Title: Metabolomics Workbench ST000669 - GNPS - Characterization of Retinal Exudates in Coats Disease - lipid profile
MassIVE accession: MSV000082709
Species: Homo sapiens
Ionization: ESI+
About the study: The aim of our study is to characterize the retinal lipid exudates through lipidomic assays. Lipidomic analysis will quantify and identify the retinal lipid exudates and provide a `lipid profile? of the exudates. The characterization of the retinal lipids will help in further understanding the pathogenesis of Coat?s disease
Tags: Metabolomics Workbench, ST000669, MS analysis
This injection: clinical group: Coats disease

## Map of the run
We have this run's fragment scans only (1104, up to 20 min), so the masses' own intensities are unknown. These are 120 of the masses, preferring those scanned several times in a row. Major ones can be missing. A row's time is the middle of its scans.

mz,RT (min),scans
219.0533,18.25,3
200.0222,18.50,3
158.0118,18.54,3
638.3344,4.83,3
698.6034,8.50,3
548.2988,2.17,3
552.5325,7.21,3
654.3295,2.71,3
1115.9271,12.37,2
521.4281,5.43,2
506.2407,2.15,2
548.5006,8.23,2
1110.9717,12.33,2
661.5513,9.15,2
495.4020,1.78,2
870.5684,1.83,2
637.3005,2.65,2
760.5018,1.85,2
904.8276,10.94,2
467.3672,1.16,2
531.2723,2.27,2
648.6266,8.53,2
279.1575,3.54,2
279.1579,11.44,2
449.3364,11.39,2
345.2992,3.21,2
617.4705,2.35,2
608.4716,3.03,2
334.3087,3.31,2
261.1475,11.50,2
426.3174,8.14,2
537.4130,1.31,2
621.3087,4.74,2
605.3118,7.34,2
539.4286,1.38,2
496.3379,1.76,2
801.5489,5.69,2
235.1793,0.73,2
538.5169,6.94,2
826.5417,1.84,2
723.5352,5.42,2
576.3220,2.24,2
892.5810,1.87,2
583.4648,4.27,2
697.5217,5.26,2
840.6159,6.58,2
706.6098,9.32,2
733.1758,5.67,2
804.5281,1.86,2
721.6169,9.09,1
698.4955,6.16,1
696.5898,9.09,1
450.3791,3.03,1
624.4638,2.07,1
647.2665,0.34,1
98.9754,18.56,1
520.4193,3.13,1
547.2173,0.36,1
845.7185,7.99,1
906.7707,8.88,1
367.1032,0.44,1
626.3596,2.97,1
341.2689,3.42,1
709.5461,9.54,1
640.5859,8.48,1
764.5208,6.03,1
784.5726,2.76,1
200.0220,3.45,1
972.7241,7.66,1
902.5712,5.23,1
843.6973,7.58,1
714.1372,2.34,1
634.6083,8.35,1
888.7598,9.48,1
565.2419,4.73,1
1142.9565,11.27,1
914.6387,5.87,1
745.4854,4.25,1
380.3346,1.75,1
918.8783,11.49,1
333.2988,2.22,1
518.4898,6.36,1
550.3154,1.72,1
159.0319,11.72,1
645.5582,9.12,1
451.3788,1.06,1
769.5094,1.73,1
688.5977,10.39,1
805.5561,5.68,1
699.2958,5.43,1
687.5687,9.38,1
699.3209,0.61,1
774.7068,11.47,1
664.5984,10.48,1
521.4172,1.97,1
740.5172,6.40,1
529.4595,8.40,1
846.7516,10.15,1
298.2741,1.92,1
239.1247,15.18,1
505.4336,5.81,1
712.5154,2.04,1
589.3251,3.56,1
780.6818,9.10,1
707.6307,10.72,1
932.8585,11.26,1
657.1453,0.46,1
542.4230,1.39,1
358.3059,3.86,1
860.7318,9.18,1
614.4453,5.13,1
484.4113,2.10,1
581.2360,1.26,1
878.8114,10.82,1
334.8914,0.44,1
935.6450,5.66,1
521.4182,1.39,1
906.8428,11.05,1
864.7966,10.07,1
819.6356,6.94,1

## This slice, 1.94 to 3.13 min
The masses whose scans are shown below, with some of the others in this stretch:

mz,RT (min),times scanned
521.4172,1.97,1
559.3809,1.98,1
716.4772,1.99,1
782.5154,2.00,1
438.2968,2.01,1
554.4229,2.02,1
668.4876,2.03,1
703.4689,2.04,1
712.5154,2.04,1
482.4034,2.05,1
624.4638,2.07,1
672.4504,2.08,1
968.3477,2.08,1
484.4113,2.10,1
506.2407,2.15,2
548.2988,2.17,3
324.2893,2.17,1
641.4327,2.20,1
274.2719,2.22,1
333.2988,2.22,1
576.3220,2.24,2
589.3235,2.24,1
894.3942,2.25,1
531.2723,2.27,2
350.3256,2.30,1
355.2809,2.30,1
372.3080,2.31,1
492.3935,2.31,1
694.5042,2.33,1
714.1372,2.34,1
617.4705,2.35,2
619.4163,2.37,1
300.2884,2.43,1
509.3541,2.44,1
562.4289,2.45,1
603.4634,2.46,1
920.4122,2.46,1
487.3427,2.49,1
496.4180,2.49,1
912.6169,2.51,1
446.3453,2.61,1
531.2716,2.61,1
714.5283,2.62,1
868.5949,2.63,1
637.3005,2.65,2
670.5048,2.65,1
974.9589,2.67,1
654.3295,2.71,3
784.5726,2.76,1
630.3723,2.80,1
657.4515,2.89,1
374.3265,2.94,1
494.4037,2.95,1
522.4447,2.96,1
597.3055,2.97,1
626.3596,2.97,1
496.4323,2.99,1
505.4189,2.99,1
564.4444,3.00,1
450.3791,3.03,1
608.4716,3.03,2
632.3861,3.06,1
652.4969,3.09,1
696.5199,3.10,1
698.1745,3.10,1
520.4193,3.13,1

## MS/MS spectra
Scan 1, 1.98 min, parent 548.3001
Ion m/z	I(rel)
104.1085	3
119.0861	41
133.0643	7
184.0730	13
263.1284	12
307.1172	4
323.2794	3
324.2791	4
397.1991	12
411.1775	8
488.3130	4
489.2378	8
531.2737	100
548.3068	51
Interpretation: Fragments with one fitting formula: 119.0861 C9H11+. Ranked ion formulas (unconfirmed): C33H42NO6+, score 0.15. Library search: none.

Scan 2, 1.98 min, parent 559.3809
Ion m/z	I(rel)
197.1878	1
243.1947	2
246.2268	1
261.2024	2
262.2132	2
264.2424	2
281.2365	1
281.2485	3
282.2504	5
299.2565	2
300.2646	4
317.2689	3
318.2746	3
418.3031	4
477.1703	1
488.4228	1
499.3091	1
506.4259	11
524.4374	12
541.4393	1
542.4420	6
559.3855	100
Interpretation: Ion formula probably C28H56NaO9+. Another ion of the same compound would help confirm this.

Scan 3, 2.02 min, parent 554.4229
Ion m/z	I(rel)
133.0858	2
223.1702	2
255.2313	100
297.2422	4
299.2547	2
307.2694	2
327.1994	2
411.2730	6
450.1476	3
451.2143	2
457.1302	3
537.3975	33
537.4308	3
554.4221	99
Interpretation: C28H60NO9+; most likely C28H56O9 as [M+NH4]+. No structure assigned. Class: Fatty Acyls.
Chance of each structure for C28H56O9 [M+NH4]+:
- CCCCCCCCCCCCCC(=O)OCCOCCOCCOCCOCCOCCOCCO (0.46)
- none of these (0.54)
Fragment ions:
- 255.2313 C16H31O2+
- 297.2422 C18H33O3+
- 537.3975 C28H57O9+
- 554.4221 precursor

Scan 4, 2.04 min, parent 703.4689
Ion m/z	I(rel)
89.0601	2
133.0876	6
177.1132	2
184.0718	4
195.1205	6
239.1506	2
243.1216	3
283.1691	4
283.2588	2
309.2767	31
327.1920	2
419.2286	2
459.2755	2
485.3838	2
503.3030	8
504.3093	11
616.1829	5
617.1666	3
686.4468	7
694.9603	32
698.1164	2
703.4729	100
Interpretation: Mass differences fit NH3 to 686.4468. Fragments with one fitting formula: 89.0601 C4H9O2+. No confident formula. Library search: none.

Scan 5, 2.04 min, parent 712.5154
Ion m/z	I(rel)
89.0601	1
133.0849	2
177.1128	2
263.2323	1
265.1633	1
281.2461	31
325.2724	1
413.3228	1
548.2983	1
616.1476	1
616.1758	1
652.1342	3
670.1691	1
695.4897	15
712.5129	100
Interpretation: Mass differences fit NH3 to 695.4897. Ranked ion formulas (unconfirmed): C43H70NO7+, score 0.17. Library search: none.

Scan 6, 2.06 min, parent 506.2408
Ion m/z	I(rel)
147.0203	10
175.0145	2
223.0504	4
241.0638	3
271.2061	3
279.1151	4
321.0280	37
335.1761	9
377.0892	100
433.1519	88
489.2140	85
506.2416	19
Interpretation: C23H42NO7P2+; most likely C23H38O7P2 as [M+NH4]+. No structure assigned.
Chance of each structure for C23H38O7P2 [M+NH4]+:
- CC(C)(C)c1cc(C(C)(C)C)c(OP2OCC3(CO2)COP(=O)(O)OC3)c(C(C)(C)C)c1 (in silico) (0.18)
- none of these (0.82)
Fragment ions:
- 147.0203 C5H8O3P+
- 279.1151 C15H20O3P+
- 321.0280 C11H15O7P2+
- 377.0892 C15H23O7P2+
- 433.1519 C19H31O7P2+
- 489.2140 C23H39O7P2+
- 506.2416 precursor

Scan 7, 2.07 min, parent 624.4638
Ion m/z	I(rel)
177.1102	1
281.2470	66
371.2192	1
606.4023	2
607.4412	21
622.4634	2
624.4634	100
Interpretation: C32H66NO10+; most likely C32H62O10 as [M+NH4]+. No structure assigned. Class: Fatty Acyls.
Chance of each structure for C32H62O10 [M+NH4]+:
- CCCCCCC=CCCCCCCCC(=O)OCCOCCOCCOCCOCCOCCOCCOCCO (in silico) (0.18)
- none of these (0.82)
Fragment ions:
- 281.2470 C18H33O2+
- 607.4412 C32H63O10+
- 624.4634 precursor

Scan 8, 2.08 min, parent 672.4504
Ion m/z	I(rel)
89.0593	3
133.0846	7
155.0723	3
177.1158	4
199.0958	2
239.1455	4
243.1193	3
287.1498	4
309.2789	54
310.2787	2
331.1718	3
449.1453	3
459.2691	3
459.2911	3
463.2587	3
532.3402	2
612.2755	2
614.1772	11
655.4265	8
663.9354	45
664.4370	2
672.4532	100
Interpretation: Ion formula probably C32H66NO13+. This spectrum alone may not be enough to confirm it.

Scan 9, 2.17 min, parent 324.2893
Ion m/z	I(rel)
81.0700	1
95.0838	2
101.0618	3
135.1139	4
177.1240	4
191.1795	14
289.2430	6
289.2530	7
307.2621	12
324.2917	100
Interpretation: Tentatively the lipid FA 20:3 (C20H34O2, [M+NH4]+).
Fragment ions:
- 81.0700 C6H9+
- 191.1795 C14H23+
- 289.2530 C20H33O+
- 307.2621 C20H35O2+
- 324.2917 precursor

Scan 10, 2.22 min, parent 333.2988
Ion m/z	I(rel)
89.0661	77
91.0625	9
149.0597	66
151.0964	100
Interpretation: C19H41O4+; most likely C19H40O4 as [M+H]+. No structure assigned.

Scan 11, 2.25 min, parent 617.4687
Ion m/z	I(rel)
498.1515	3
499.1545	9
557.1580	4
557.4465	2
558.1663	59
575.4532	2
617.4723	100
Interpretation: The ion is C36H66NaO6+. Another ion of the same compound would help confirm this.

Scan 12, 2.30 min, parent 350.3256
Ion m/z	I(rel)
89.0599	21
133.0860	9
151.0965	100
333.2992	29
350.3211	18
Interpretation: Appears at about the same time as scan 10, and together they fit one molecule, C19H40O4, as [M+H]+ there and [M+NH4]+ here. [M+NH4]+ of C19H40O4; a weak lead is 2-[2-(2-tridecoxyethoxy)ethoxy]ethanol, CCCCCCCCCCCCCOCCOCCOCCO or something close to it. Class: Organooxygen compounds.
Fragment ions:
- 151.0965 C6H15O4+
- 333.2992 C19H41O4+

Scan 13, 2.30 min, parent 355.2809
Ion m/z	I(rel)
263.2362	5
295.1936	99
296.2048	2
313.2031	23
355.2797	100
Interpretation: Elutes with scan 12, and the two masses fit one molecule, C19H40O4, as [M+NH4]+ there and [M+Na]+ here. That would make the ion C19H40NaO4+.

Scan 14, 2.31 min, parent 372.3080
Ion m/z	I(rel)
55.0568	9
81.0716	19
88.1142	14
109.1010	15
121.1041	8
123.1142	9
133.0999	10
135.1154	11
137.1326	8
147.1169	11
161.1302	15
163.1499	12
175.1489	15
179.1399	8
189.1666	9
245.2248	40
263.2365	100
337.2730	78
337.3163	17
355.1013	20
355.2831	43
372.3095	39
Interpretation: Lipid MG 18:2 (C21H38O4, [M+NH4]+); chains and positions are not fixed.
Fragment ions:
- 109.1010 C8H13+
- 137.1326 C10H17+
- 147.1169 C11H15+
- 175.1489 C13H19+
- 245.2248 C18H29+
- 263.2365 C18H31O+
- 337.2730 C21H37O3+
- 355.2831 C21H39O4+
- 372.3095 precursor

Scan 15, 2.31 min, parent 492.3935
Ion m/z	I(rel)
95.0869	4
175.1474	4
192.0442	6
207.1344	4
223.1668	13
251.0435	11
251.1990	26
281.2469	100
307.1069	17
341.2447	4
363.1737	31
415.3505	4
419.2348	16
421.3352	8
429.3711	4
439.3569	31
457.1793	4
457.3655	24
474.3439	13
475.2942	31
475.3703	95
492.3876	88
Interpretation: Mass differences fit NH3 to 475.3703. Ranked ion formulas (unconfirmed): C32H50N3O+, score 0.46. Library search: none.

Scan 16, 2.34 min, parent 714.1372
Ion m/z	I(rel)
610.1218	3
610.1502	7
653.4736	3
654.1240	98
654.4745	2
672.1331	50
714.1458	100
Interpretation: Mass differences fit C2H2O to 672.1331, C2H4O2 to 654.1240. Ranked ion formulas (unconfirmed): C31H28N3O17+, score 0.08. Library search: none.

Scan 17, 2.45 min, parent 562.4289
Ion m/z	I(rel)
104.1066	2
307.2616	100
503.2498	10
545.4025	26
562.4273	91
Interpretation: [M+NH4]+ of C30H56O8; probably CCCCCC=CCC=CCCCCCCCC(=O)OCCOCCOCCOCCOCCOCCO or a near isomer. Class: Fatty Acyls.
Fragment ions:
- 307.2616 C20H35O2+
- 545.4025 C30H57O8+
- 562.4273 precursor

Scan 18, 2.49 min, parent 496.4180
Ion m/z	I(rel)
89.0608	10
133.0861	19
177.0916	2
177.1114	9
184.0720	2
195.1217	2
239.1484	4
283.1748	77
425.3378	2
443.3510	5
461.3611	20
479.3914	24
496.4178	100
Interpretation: C26H58NO7+; most likely C26H54O7 as [M+NH4]+. No structure assigned.
Fragment ions:
- 239.1484 C10H23O6+
- 283.1748 C12H27O7+
- 479.3914 C26H55O7+
- 496.4178 precursor

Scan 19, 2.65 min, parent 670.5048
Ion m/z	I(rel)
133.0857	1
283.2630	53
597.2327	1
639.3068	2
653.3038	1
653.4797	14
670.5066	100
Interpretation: [M+NH4]+ of C34H68O11; a weak lead is CCCCCCCCCCCCCCCC(=O)OCCOCCOCCOCCOCCOCCOCCOCCOCCO or something close to it. Class: Fatty Acyls.
Fragment ions:
- 283.2630 C18H35O2+
- 653.4797 C34H69O11+
- 670.5066 precursor

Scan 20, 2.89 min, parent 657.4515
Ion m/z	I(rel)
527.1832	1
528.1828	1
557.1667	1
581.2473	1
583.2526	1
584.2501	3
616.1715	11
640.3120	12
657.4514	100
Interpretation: The ion is C34H66NaO10+. Another ion of the same compound would help confirm this.

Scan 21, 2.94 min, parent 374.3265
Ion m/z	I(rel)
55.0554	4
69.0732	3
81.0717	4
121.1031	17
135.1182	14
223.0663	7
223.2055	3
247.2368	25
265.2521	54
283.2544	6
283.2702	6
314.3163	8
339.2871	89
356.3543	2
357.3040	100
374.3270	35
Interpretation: The ion is C21H44NO4+.

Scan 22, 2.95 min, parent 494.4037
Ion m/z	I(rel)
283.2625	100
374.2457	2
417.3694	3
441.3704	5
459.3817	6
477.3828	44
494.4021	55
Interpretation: The ion is C26H56NO7+. A better scan would help confirm this. Much of the strong signal is not assigned to this ion.

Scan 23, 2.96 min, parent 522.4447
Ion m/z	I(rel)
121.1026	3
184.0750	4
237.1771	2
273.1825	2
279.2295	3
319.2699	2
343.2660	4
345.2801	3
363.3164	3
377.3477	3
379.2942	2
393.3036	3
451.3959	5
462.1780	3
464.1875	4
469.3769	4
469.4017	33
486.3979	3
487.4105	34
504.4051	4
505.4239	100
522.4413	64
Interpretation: Mass differences fit NH3 to 505.4239, H2O + NH3 to 487.4105. No confident formula. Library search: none.

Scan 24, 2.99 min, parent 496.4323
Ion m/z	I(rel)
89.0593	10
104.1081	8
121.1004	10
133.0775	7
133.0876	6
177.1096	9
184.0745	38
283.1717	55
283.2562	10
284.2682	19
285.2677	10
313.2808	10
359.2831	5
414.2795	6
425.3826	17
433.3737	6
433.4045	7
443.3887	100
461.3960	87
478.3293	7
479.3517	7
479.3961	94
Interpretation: Mass differences fit H2O + NH3 to 461.3960. Ranked ion formulas (unconfirmed): C30H58NO4+, score 0.56. Under C30H58NO4+: assigned product ions: 461.3960 C30H53O3+, 443.3887 C30H51O2+, 433.4045 C29H53O2+, 121.1004 C9H13+, 104.1081 C5H14NO+. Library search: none.

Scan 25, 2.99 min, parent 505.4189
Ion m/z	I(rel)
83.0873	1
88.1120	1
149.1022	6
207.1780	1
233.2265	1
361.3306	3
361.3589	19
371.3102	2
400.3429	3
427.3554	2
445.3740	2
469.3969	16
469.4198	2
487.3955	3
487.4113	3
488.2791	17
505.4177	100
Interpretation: Mass differences fit H2O to 487.4113. Fragments with one fitting formula: 88.1120 C5H14N+. No confident formula. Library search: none.

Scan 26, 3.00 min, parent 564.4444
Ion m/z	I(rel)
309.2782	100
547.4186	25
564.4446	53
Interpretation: [M+NH4]+ of C30H58O8; probably CCCCCCCCC=CCCCCCCCC(=O)OCCOCCOCCOCCOCCOCCO or a near isomer. Class: Fatty Acyls.
Fragment ions:
- 309.2782 C20H37O2+
- 547.4186 C30H59O8+
- 564.4446 precursor

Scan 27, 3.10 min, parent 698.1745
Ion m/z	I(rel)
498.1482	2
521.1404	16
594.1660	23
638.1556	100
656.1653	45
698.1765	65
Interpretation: Mass differences fit C2H2O to 656.1653, C2H4O2 to 638.1556. Ranked ion formulas (unconfirmed): C26H36NO21+, score 0.18. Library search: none.

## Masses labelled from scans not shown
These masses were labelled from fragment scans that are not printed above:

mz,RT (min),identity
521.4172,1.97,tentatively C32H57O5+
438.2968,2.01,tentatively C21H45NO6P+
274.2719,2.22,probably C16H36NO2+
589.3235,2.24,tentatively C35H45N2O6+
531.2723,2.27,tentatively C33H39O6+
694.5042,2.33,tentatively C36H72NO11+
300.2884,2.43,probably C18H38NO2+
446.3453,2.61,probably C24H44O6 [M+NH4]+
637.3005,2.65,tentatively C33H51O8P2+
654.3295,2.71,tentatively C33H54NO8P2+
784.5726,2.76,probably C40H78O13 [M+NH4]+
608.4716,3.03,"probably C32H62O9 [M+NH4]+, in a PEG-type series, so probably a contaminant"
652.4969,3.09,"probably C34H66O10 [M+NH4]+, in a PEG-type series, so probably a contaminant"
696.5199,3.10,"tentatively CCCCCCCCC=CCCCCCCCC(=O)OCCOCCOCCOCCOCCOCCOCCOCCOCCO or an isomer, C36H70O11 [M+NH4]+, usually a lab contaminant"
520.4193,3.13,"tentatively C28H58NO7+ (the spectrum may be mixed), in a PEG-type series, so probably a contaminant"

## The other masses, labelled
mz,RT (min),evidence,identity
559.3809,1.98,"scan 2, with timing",probably [M+Na]+ of the molecule that gives 554.4229 (C28H56O9)
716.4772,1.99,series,"probably an ethoxylated polymer, in a series 44.026 Da apart in neutral mass"
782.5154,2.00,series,"probably an ethoxylated polymer, in a series 44.026 Da apart in neutral mass"
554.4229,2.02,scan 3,probably C28H56O9 [M+NH4]+
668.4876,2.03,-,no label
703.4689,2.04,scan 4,no label
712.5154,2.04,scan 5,no label
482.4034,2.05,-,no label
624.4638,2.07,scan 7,probably C32H62O10 [M+NH4]+
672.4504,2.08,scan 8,"tentatively C32H66NO13+, in a PEG-type series, so probably a contaminant"
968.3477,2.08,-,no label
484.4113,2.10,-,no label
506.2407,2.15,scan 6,probably C23H38O7P2 [M+NH4]+
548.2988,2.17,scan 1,no label
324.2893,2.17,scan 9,"tentatively FA 20:3, C20H34O2 [M+NH4]+"
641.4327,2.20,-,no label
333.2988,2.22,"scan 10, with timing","probably [M+H]+ of the molecule that gives 350.3256 (tentatively 2-[2-(2-tridecoxyethoxy)ethoxy]ethanol or an isomer), usually a lab contaminant"
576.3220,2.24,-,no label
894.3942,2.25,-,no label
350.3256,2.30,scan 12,"tentatively 2-[2-(2-tridecoxyethoxy)ethoxy]ethanol or an isomer, C19H40O4 [M+NH4]+, usually a lab contaminant"
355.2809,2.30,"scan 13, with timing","probably C19H40NaO4+ (the spectrum may be mixed), though it may just be [M+H]+ of the molecule that gives 372.3080 (MG 18:2)"
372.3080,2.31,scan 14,"MG 18:2, C21H38O4 [M+NH4]+"
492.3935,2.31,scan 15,no label
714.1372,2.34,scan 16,no label
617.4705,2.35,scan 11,probably C36H66NaO6+
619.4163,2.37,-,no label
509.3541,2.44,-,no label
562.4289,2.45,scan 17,"likely CCCCCC=CCC=CCCCCCCCC(=O)OCCOCCOCCOCCOCCOCCO or an isomer, C30H56O8 [M+NH4]+, usually a lab contaminant"
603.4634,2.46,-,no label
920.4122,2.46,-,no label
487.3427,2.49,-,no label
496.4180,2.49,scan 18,"probably C26H54O7 [M+NH4]+, in a PEG-type series, so probably a contaminant"
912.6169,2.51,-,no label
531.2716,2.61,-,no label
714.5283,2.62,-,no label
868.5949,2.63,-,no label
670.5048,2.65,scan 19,"tentatively CCCCCCCCCCCCCCCC(=O)OCCOCCOCCOCCOCCOCCOCCOCCOCCO or an isomer, C34H68O11 [M+NH4]+, usually a lab contaminant"
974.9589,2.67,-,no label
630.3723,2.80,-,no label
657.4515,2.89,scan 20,probably C34H66NaO10+
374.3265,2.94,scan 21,probably C21H44NO4+
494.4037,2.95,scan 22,probably C26H56NO7+ (the spectrum may be mixed)
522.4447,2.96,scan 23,no label
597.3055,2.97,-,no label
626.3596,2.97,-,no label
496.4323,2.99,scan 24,no label
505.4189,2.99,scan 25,no label
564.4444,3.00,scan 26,"likely CCCCCCCCC=CCCCCCCCC(=O)OCCOCCOCCOCCOCCOCCO or an isomer, C30H58O8 [M+NH4]+, usually a lab contaminant"
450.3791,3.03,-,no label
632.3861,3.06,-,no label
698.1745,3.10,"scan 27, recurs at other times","no label (perhaps background, or a peak's tail)"

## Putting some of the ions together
- At 2.02 min, 2 masses probably come from one molecule, C28H56O9: 554.4229 [M+NH4]+ and 559.3809 [M+Na]+.
- At 2.30 min, 2 masses probably come from one molecule, tentatively 2-[2-(2-tridecoxyethoxy)ethoxy]ethanol or an isomer (C19H40O4), usually a lab contaminant: 350.3256 [M+NH4]+ and 333.2988 [M+H]+.